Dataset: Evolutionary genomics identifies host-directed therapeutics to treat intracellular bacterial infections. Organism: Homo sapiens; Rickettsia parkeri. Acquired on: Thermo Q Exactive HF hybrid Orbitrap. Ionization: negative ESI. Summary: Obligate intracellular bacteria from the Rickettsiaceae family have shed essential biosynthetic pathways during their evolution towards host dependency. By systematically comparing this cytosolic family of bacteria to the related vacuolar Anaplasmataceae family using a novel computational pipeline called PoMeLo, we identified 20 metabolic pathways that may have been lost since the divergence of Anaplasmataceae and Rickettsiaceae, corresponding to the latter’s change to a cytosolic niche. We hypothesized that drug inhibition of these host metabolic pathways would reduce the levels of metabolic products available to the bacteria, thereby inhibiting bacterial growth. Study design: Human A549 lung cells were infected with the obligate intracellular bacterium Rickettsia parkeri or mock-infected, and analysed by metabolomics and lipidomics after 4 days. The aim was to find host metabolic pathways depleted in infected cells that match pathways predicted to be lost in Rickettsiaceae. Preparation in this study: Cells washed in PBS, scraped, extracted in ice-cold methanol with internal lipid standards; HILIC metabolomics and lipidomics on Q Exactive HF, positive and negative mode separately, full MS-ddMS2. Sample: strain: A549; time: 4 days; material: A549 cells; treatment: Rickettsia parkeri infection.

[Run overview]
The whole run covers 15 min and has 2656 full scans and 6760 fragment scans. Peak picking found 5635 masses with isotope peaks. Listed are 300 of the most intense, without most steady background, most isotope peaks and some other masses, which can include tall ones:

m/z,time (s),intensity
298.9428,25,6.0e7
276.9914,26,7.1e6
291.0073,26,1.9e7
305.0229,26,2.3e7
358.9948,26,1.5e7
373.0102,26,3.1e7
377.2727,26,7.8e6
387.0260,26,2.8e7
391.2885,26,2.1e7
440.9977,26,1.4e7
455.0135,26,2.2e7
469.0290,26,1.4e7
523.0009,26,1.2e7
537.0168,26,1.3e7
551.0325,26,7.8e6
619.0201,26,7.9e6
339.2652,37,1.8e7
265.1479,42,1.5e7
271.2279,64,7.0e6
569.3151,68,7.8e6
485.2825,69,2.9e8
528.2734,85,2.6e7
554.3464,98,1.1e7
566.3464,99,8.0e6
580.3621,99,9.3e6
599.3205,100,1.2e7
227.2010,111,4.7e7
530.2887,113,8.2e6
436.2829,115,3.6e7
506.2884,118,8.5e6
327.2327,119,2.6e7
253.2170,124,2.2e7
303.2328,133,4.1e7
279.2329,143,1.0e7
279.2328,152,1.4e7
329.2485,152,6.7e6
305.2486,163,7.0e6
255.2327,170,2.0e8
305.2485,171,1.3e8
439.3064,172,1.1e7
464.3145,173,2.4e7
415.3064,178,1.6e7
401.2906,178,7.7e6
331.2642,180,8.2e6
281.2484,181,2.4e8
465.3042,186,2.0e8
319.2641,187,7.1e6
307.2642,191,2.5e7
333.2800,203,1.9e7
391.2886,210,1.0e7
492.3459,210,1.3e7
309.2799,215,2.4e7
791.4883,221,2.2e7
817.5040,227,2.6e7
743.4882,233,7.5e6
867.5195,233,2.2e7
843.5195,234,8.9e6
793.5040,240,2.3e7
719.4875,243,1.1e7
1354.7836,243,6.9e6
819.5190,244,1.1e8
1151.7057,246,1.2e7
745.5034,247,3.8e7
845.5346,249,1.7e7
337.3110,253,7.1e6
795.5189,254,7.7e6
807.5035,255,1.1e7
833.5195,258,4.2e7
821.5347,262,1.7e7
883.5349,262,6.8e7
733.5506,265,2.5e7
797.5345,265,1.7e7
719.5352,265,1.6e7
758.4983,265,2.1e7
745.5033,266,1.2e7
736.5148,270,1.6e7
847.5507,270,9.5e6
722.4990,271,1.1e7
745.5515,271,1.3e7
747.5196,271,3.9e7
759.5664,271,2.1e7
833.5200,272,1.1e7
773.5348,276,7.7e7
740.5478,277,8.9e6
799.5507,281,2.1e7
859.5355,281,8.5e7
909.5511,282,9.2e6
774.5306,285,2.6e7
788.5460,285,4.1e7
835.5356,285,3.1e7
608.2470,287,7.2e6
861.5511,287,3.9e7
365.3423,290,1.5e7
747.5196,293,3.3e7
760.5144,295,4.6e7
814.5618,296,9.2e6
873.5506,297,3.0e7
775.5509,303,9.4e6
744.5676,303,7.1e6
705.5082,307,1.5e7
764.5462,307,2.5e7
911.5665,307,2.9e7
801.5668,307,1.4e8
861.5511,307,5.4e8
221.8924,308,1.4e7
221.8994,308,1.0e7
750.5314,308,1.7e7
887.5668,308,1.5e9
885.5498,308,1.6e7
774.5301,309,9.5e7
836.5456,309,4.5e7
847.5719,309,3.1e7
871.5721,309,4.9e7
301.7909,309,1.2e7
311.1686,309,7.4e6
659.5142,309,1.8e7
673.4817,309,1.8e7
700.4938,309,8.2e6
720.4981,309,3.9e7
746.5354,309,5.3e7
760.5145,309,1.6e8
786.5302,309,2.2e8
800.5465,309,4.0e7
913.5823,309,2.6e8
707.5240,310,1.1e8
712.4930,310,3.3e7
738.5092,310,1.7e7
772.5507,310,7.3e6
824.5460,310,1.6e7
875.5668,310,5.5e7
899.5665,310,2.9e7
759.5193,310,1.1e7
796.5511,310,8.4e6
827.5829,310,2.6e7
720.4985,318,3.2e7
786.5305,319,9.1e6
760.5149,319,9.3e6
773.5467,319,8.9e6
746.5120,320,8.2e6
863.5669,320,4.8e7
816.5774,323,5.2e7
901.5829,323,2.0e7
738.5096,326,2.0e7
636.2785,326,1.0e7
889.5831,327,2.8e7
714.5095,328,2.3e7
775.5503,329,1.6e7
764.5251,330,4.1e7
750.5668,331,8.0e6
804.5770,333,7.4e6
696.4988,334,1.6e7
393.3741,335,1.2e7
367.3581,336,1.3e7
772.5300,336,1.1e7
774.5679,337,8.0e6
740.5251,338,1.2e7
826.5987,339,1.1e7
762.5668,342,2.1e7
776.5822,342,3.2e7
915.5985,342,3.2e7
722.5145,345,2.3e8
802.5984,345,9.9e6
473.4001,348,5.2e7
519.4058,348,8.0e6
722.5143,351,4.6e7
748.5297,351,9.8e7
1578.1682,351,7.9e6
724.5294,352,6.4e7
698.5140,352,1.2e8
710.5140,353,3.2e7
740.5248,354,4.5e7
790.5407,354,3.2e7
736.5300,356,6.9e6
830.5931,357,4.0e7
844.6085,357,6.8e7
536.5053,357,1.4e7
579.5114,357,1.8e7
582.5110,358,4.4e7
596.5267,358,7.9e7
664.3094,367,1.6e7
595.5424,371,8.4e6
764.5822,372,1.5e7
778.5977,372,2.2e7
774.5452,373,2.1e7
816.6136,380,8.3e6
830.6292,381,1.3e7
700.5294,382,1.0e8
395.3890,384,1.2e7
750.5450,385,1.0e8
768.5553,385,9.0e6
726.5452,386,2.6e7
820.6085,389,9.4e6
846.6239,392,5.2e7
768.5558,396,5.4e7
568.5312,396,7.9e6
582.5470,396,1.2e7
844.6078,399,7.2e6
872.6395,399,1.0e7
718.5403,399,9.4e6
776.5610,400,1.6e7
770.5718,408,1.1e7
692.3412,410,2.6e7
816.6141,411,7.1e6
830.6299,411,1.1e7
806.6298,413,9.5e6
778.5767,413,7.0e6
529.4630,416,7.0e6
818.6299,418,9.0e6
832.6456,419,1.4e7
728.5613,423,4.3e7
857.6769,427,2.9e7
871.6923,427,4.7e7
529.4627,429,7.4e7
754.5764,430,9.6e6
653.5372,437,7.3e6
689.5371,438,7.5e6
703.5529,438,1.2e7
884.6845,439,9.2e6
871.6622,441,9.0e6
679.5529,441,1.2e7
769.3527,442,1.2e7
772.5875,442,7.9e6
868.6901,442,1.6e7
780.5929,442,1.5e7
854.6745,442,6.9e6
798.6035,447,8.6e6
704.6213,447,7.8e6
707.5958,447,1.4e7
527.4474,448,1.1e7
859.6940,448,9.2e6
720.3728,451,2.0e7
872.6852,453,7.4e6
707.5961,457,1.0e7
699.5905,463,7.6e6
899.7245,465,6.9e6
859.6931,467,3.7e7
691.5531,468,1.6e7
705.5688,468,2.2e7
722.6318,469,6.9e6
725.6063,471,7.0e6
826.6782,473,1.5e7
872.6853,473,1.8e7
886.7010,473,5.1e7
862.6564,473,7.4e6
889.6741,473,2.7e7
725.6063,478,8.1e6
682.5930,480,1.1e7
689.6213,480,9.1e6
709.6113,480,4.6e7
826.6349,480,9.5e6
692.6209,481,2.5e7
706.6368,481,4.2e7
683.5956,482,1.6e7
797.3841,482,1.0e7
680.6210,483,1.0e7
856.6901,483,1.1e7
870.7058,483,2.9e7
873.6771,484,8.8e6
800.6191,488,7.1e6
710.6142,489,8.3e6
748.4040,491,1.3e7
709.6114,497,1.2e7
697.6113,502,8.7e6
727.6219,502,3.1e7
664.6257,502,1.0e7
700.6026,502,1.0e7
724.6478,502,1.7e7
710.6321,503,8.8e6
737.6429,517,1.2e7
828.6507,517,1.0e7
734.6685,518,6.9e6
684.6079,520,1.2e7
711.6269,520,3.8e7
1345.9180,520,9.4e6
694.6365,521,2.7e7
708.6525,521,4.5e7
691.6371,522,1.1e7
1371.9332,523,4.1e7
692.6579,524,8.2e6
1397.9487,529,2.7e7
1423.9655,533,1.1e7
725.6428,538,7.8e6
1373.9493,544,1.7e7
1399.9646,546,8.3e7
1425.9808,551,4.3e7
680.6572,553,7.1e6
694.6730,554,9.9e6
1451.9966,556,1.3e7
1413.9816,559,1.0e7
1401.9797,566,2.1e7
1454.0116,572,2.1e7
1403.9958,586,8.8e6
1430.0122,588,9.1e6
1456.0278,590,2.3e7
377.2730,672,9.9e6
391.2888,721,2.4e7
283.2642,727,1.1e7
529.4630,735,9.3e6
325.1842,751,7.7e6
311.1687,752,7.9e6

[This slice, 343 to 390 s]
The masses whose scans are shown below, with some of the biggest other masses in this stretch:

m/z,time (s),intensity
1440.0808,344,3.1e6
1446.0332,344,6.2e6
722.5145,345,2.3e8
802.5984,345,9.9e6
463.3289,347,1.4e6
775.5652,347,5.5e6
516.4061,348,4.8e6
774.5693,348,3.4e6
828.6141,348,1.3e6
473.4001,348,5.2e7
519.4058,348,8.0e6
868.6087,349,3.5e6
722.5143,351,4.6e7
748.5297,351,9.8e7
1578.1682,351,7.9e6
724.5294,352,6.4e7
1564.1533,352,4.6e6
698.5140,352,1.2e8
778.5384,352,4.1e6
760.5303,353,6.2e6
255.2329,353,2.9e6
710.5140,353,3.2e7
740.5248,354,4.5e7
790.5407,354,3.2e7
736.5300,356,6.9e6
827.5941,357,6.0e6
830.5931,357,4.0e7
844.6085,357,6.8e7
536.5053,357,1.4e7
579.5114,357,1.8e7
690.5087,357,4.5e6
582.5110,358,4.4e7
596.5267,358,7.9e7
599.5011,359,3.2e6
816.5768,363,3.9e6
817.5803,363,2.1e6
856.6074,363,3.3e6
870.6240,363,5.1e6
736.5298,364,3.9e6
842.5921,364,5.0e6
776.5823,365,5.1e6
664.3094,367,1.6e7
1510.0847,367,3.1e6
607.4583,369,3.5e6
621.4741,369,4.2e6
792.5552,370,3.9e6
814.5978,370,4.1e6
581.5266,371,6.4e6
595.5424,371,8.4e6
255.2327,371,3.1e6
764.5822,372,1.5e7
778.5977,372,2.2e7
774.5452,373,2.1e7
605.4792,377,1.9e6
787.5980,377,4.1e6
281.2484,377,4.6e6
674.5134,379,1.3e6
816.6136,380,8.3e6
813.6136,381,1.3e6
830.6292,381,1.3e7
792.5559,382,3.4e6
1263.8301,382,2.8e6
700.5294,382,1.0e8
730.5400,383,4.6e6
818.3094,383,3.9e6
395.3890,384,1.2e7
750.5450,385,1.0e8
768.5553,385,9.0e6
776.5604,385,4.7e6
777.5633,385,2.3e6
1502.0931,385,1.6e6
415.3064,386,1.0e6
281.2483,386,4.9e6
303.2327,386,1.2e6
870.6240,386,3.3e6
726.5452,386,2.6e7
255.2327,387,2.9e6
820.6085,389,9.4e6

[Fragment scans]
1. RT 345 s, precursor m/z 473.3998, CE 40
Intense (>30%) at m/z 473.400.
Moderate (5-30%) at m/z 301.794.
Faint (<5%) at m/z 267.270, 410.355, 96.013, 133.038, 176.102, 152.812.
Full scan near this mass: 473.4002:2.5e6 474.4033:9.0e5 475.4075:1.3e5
Ion formula C31H53O3-; adduct and structure open. This scan alone may not settle the call.

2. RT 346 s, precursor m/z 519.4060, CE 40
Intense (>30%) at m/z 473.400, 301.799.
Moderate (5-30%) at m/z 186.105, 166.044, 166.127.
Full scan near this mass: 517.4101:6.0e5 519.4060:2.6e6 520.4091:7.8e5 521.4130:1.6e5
Ion formula C32H55O5-; adduct and structure open. Estimated probability 0.94.
Fragment ions:
473.400: C31H53O3- (loss of CH2O2)
186.105: C13H14O-•

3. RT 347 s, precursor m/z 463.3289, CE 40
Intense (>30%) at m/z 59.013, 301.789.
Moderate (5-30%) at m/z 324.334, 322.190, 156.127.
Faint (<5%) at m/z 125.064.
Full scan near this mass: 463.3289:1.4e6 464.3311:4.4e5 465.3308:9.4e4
Tentative composition C24H47O8-. This scan alone may not settle the call.

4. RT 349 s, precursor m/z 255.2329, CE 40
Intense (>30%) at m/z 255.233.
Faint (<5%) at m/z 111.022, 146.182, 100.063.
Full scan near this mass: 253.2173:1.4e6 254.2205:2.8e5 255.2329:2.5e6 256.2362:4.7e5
Tentative composition C16H31O2-. Possibly formed in the source.

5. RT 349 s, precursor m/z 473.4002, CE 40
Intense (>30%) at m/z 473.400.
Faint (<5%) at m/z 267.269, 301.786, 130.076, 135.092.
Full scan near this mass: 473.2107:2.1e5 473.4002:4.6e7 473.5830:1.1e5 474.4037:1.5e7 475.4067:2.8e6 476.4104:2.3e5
Ion formula C31H53O3-; adduct and structure open. Estimated probability 0.92.
Structure candidates for C31H54O3 [M-H]-, most likely first:
octadecyl 2-[(4-hydroxyphenyl)methyl]-3,3-dimethylbutanoate, CCCCCCCCCCCCCCCCCCOC(=O)C(Cc1ccc(O)cc1)C(C)(C)C, p=22%
octadecyl 3-(3-butyl-4-hydroxyphenyl)propanoate, CCCCCCCCCCCCCCCCCCOC(=O)CCc1ccc(O)c(CCCC)c1, p=4%
octadecyl 3-(3-butan-2-yl-4-hydroxyphenyl)propanoate, CCCCCCCCCCCCCCCCCCOC(=O)CCc1ccc(O)c(C(C)CC)c1, p=3%
octadecyl 3-(2-butyl-4-hydroxyphenyl)propanoate, CCCCCCCCCCCCCCCCCCOC(=O)CCc1ccc(O)cc1CCCC, p=3%
octadecyl 3-(2-tert-butyl-4-hydroxyphenyl)propanoate, CCCCCCCCCCCCCCCCCCOC(=O)CCc1ccc(O)cc1C(C)(C)C, p=3%
none of these, p=65%
Fragment ions:
473.400: C31H53O3- precursor
267.269: C18H35O-

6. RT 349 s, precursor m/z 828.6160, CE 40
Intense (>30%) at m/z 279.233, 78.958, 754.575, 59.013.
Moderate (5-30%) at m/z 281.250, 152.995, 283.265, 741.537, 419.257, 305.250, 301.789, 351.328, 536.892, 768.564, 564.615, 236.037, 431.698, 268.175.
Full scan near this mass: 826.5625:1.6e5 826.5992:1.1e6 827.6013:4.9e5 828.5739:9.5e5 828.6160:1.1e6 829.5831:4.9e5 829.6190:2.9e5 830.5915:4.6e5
Tentative composition C46H87NO9P-. Estimated probability 0.77. Likely class: Glycerophospholipids.
Fragment ions:
754.575: C43H81NO7P- (loss of C3H6O2)
419.257: C21H40O6P-
279.233: C18H31O2-
268.175: C11H26NO6-
152.995: C3H6O5P-

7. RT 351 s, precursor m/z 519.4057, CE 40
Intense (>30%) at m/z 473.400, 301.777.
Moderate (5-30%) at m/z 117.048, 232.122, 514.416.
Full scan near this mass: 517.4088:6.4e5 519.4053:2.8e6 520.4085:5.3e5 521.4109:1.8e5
Tentative composition C32H55O5-. Estimated probability 0.81.
Fragment ions:
473.400: C31H53O3- (loss of CH2O2)

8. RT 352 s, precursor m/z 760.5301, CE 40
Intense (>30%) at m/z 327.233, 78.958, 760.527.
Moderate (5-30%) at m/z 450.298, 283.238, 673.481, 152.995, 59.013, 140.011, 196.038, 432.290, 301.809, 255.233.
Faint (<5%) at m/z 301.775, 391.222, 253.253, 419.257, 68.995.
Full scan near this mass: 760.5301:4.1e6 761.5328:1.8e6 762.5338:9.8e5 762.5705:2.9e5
Likely formula C44H76NO7P ([M-H]-, ion C44H75NO7P-). Estimated probability 0.97.
Fragment ions:
760.527: C44H75NO7P- precursor
450.298: C22H45NO6P-
419.257: C21H40O6P-
327.233: C22H31O2-
255.233: C16H31O2-
253.253: C17H33O-
196.038: C5H11NO5P-
152.995: C3H6O5P-
140.011: C2H7NO4P-
59.013: C2H3O2-

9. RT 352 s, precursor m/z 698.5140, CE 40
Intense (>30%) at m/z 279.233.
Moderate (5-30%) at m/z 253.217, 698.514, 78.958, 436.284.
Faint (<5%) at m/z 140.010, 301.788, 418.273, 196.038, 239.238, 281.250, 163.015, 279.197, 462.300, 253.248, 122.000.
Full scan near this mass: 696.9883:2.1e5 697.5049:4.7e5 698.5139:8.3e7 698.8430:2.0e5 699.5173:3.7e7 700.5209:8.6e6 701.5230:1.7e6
Ion formula C39H73NO7P-; adduct and structure open. Estimated probability 1.00. Likely class: Glycerophospholipids.
Fragment ions:
698.514: C39H73NO7P- precursor
279.233: C18H31O2-
253.217: C16H29O2-

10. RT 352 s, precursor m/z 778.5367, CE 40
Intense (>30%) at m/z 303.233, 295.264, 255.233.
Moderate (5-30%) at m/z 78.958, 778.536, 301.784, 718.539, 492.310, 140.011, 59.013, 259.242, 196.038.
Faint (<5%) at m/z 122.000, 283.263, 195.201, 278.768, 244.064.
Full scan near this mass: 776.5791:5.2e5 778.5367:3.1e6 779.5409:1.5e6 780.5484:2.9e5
Likely formula C44H78NO8P ([M-H]-, ion C44H77NO8P-). Estimated probability 0.94.
Fragment ions:
778.536: C44H77NO8P- precursor
492.310: C24H47NO7P-
303.233: C20H31O2-
295.264: C19H35O2-
259.242: C19H31-
255.233: C16H31O2-
196.038: C5H11NO5P-
140.011: C2H7NO4P-

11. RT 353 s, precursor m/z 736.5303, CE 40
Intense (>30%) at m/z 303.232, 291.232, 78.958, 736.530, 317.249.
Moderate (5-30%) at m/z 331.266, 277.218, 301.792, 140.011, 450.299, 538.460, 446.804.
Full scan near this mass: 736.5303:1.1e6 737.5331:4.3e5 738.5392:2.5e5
Tentative composition C42H75NO7P-.
Fragment ions:
736.530: C42H75NO7P- precursor
538.460: C29H65NO5P-
450.299: C22H45NO6P-
317.249: C21H33O2-
303.232: C20H31O2-
291.232: C19H31O2-
277.218: C18H29O2-
140.011: C2H7NO4P-

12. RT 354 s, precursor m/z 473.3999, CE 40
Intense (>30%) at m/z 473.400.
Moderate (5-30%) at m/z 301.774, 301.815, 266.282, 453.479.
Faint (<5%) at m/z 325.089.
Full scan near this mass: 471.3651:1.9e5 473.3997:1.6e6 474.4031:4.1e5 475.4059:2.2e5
Tentative composition C31H53O3-. This ion alone may not settle the call.

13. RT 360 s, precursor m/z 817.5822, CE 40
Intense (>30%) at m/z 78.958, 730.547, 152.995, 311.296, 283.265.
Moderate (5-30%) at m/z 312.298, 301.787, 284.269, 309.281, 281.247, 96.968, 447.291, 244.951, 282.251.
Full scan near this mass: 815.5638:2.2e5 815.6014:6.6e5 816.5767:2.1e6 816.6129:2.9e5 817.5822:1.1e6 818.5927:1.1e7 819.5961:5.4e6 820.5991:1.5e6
Tentative composition C44H83NO10P-. The selected precursor is its M+1 isotope peak.

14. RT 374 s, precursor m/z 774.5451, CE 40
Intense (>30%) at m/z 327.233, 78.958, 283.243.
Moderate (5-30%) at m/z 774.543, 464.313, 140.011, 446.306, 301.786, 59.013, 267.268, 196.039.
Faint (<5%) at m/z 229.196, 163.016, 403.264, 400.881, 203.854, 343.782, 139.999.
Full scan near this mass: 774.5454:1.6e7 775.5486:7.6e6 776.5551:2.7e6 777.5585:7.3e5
Tentatively the lipid PE O-40:7 (C45H78NO7P, [M-H]-). Estimated probability 0.58.
Fragment ions:
774.543: C45H77NO7P- precursor
464.313: C23H47NO6P-
327.233: C22H31O2-
283.243: C21H31-
267.268: C18H35O-
140.011: C2H7NO4P-

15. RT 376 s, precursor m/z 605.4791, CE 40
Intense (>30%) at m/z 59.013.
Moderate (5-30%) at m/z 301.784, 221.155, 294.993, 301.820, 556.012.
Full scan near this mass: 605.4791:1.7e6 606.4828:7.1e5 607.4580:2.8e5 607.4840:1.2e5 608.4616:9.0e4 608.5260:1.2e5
Tentative composition C37H65O6-.

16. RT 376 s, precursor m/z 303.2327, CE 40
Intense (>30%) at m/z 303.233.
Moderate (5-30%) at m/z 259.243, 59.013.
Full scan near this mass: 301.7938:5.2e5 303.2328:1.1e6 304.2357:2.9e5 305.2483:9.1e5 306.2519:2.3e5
Likely formula C20H32O2 ([M-H]-, ion C20H31O2-). This scan alone may not settle the call. Estimated probability 0.81.
Fragment ions:
303.233: C20H31O2- precursor
259.243: C19H31- (loss of CO2)

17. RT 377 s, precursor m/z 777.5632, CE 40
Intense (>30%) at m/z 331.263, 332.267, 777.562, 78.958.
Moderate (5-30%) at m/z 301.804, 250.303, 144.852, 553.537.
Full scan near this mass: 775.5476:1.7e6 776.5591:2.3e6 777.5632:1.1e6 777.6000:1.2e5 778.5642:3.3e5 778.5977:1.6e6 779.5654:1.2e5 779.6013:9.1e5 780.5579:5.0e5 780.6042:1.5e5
[M-H]- of PE O-40:6, C45H80NO7P. The selected precursor is its M+1 isotope peak. Estimated probability 0.92.

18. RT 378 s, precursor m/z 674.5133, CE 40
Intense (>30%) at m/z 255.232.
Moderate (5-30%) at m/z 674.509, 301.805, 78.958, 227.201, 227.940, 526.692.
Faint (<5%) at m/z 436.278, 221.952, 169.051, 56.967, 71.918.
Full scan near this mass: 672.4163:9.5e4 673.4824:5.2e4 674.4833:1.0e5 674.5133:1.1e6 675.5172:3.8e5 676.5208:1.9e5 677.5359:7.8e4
Tentatively the lipid PE O-32:1 (C37H74NO7P, [M-H]-). This scan alone may not settle the call. Estimated probability 0.56.
Fragment ions:
674.509: C37H73NO7P- precursor
255.232: C16H31O2-
227.201: C14H27O2-
169.051: C8H9O4-

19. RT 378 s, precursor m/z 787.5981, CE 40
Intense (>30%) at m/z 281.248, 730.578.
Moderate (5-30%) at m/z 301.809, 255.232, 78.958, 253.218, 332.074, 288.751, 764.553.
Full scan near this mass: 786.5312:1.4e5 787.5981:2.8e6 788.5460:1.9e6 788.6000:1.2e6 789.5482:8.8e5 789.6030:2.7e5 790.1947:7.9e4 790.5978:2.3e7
Tentatively the lipid SM 36:2;O2 (C41H81N2O6P, [M+CH3COO]-). Estimated probability 0.57.
Fragment ions:
281.248: C18H33O2-
255.232: C16H31O2-
78.958: O3P-

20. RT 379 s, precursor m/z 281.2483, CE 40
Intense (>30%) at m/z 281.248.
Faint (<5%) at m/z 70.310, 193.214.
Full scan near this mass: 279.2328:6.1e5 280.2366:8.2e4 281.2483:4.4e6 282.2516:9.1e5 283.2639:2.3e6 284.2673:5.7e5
Tentative composition C18H33O2-. This scan alone may not settle the call.

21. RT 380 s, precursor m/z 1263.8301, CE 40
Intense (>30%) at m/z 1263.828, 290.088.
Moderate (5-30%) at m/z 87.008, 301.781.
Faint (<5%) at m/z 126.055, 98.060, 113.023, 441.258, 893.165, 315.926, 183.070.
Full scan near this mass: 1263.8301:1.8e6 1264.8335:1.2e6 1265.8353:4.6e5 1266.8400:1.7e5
Likely formula C65H120N2O21 ([M-H]-, ion C65H119N2O21-). Estimated probability 0.89.
Structure candidates for C65H120N2O21 [M-H]-, most likely first:
GM3 d18:1/24:0, CCCCCCCCCCCCCC=CC(O)C(COC1OC(CO)C(OC2OC(CO)C(O)C(OC3(C(=O)O)CC(O)C(NC(C)=O)C(C(O)C(O)CO)O3)C2O)C(O)C1O)NC(=O)CCCCCCCCCCCCCCCCCCCCCCC, p=28%
GM3 d20:1/22:0, CCCCCCCCCCCCCCCC=CC(O)C(COC1OC(CO)C(OC2OC(CO)C(O)C(OC3(C(=O)O)CC(O)C(NC(C)=O)C(C(O)C(O)CO)O3)C2O)C(O)C1O)NC(=O)CCCCCCCCCCCCCCCCCCCCC, p=10%
none of these, p=62%
Fragment ions:
1263.828: C65H119N2O21- precursor
441.258: C34H33-
290.088: C11H16NO8-

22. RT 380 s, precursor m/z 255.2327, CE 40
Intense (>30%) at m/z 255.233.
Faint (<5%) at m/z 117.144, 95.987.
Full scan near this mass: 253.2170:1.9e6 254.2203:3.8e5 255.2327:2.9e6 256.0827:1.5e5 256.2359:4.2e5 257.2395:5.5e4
Tentative composition C16H31O2-. This scan alone may not settle the call.

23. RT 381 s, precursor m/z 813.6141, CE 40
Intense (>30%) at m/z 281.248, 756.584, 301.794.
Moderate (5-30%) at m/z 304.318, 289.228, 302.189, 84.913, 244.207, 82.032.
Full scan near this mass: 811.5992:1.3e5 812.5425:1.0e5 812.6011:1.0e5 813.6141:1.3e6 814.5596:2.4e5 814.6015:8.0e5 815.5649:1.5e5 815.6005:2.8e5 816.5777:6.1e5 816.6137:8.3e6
Tentative composition C45H86N2O8P-. Estimated probability 0.71.
Fragment ions:
302.189: C15H29NO3P-
289.228: C18H29N2O-
281.248: C18H33O2-
244.207: C17H26N-

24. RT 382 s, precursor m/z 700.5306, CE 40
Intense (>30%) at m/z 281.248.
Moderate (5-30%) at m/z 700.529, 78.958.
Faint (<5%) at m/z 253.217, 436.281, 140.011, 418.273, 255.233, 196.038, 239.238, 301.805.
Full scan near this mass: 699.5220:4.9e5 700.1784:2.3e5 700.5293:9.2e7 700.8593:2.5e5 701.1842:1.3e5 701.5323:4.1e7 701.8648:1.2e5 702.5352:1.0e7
Ion formula C39H75NO7P-; adduct and structure open. Estimated probability 1.00.
Fragment ions:
700.529: C39H75NO7P- precursor
436.281: C21H43NO6P-
281.248: C18H33O2-
253.217: C16H29O2-

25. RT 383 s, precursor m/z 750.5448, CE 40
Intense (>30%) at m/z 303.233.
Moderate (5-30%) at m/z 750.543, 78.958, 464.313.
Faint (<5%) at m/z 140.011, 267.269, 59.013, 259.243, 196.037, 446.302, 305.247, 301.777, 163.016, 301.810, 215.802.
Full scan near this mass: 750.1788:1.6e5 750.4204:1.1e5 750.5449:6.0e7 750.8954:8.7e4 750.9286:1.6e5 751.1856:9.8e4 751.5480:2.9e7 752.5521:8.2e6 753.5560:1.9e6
Ion formula C43H77NO7P-; adduct and structure open. Estimated probability 1.00.
Fragment ions:
750.543: C43H77NO7P- precursor
464.313: C23H47NO6P-
303.233: C20H31O2-
140.011: C2H7NO4P-

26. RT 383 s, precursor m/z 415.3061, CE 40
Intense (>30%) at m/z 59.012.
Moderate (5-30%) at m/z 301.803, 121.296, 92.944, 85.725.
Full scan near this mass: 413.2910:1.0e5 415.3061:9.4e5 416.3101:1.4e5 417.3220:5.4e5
Tentative composition C23H43O6-. This scan alone may not settle the call.

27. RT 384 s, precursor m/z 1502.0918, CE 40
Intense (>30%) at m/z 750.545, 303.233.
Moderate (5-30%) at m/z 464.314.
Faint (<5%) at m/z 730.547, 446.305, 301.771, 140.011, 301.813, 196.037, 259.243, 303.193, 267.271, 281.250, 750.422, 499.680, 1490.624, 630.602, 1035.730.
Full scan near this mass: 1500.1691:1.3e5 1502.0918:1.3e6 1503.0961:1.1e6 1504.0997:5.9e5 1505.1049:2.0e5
Tentative composition C86H155N2O14P2-. This ion alone may not settle the call. Much of the strong signal is not assigned to this ion.

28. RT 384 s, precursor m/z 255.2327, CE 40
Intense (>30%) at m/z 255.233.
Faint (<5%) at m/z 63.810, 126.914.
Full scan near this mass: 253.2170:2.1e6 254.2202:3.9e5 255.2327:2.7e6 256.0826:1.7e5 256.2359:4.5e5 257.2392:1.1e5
Tentative composition C16H31O2-. This scan alone may not settle the call.

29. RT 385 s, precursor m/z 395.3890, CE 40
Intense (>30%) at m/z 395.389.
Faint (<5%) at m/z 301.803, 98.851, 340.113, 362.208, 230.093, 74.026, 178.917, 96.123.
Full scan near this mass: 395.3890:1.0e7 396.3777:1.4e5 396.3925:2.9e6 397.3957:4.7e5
Tentative composition C26H51O2-. This scan alone may not settle the call.

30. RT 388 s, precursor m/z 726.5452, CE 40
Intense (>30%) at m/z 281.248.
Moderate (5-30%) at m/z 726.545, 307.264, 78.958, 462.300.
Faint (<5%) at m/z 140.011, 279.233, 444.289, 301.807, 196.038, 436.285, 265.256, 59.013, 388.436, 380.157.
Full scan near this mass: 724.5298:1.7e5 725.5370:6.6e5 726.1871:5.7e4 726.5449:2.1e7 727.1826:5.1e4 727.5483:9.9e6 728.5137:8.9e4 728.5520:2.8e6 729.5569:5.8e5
[M-H]- of PE O-36:3, C41H78NO7P. Estimated probability 0.95.
Fragment ions:
726.545: C41H77NO7P- precursor
462.300: C23H45NO6P-
307.264: C20H35O2-
281.248: C18H33O2-

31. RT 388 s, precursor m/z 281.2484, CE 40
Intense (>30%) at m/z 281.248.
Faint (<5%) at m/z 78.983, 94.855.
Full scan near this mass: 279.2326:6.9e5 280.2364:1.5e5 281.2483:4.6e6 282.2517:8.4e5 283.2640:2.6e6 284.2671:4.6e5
Ion formula C18H33O2-; adduct and structure open. Possibly formed in the source.

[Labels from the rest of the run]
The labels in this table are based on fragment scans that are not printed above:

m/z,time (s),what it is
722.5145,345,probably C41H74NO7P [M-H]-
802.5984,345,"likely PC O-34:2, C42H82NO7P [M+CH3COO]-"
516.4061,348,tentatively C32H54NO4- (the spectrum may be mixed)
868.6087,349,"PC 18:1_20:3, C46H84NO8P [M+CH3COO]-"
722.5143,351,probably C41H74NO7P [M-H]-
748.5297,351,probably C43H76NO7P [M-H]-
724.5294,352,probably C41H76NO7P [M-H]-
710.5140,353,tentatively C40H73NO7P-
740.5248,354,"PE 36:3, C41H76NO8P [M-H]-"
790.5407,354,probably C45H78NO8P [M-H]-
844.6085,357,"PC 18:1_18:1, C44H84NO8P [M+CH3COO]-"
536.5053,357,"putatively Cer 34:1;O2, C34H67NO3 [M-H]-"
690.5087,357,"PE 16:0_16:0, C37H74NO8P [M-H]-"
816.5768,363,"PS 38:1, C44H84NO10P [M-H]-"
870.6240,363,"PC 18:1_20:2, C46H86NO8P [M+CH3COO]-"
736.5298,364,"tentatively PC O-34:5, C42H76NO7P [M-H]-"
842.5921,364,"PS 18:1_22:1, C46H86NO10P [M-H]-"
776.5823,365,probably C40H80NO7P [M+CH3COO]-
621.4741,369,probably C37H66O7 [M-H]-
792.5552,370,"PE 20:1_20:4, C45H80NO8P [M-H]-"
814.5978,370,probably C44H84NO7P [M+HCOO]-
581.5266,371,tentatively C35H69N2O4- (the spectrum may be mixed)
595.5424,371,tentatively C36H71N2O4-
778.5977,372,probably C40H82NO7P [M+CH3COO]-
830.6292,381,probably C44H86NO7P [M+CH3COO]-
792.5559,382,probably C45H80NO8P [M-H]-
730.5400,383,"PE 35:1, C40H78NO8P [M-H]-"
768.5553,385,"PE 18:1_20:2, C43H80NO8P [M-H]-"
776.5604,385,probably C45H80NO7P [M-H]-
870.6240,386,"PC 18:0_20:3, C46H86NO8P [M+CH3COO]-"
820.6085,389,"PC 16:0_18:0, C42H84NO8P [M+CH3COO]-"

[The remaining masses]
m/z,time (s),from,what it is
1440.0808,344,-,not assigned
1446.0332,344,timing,probably [2M-H]- of the molecule that gives 722.5145 (C41H74NO7P)
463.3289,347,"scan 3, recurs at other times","tentatively C24H47O8- (perhaps background, or a peak's tail)"
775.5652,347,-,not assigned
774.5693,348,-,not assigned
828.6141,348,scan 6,tentatively C46H87NO9P-
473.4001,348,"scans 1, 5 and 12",probably C31H53O3-
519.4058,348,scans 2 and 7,C32H55O5-
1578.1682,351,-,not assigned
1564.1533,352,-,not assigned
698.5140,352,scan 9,C39H73NO7P-
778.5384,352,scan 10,probably C44H78NO8P [M-H]-
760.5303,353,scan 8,probably C44H76NO7P [M-H]-
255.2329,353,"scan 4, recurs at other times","tentatively C16H31O2- (perhaps background, or a peak's tail)"
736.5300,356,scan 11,tentatively C42H75NO7P-
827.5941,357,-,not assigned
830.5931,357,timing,probably [M+HCOO]- of the molecule that gives 844.6085 (PC 18:1_18:1)
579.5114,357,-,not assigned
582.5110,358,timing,probably [M+HCOO]- of the molecule that gives 536.5053 (putatively Cer 34:1;O2)
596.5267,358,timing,probably [M+CH3COO]- of the molecule that gives 536.5053 (putatively Cer 34:1;O2)
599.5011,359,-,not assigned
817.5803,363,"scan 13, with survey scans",probably an isotope peak of 816.5768
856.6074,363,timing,probably [M+HCOO]- of the molecule that gives 870.6240 (PC 18:1_20:2)
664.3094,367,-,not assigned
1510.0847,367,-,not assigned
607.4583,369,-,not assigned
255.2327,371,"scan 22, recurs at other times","tentatively C16H31O2- (perhaps background, or a peak's tail)"
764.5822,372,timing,probably [M+HCOO]- of the molecule that gives 778.5977 (C40H82NO7P)
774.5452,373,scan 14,"tentatively PE O-40:7, C45H78NO7P [M-H]-"
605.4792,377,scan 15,tentatively C37H65O6-
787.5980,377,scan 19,"tentatively SM 36:2;O2, C41H81N2O6P [M+CH3COO]-"
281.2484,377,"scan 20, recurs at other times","tentatively C18H33O2- (perhaps background, or a peak's tail)"
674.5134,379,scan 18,"tentatively PE O-32:1, C37H74NO7P [M-H]-"
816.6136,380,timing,probably [M+HCOO]- of the molecule that gives 830.6292 (C44H86NO7P)
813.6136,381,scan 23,tentatively C45H86N2O8P-
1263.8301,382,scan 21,probably C65H120N2O21 [M-H]-
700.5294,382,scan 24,C39H75NO7P-
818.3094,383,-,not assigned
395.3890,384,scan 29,tentatively C26H51O2-
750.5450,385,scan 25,C43H77NO7P-
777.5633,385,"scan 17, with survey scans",probably an isotope peak of 776.5604
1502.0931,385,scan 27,tentatively C86H155N2O14P2- (the spectrum may be mixed)
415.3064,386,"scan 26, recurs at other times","tentatively C23H43O6- (perhaps background, or a peak's tail)"
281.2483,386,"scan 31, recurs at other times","probably C18H33O2- (perhaps background, or a peak's tail)"
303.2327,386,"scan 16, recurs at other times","probably C20H32O2 [M-H]- (perhaps background, or a peak's tail)"
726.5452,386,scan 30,"PE O-36:3, C41H78NO7P [M-H]-"
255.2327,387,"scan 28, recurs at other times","tentatively C16H31O2- (perhaps background, or a peak's tail)"

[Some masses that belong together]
- At 345 s, 2 masses probably come from one molecule, C41H74NO7P: 722.5145 [M-H]- and 1446.0332 [2M-H]-.
- At 357 s, 2 masses probably come from one molecule, PC 18:1_18:1 (C44H84NO8P): 844.6085 [M+CH3COO]- and 830.5931 [M+HCOO]-.
- At 357 s, 3 masses probably come from one molecule, putatively Cer 34:1;O2 (C34H67NO3): 536.5053 [M-H]-, 582.5110 [M+HCOO]- and 596.5267 [M+CH3COO]-.
- At 363 s, 2 masses probably come from one molecule, PC 18:1_20:2 (C46H86NO8P): 870.6240 [M+CH3COO]- and 856.6074 [M+HCOO]-.
- At 372 s, 2 masses probably come from one molecule, C40H82NO7P: 778.5977 [M+CH3COO]- and 764.5822 [M+HCOO]-.
- At 381 s, 2 masses probably come from one molecule, C44H86NO7P: 830.6292 [M+CH3COO]- and 816.6136 [M+HCOO]-.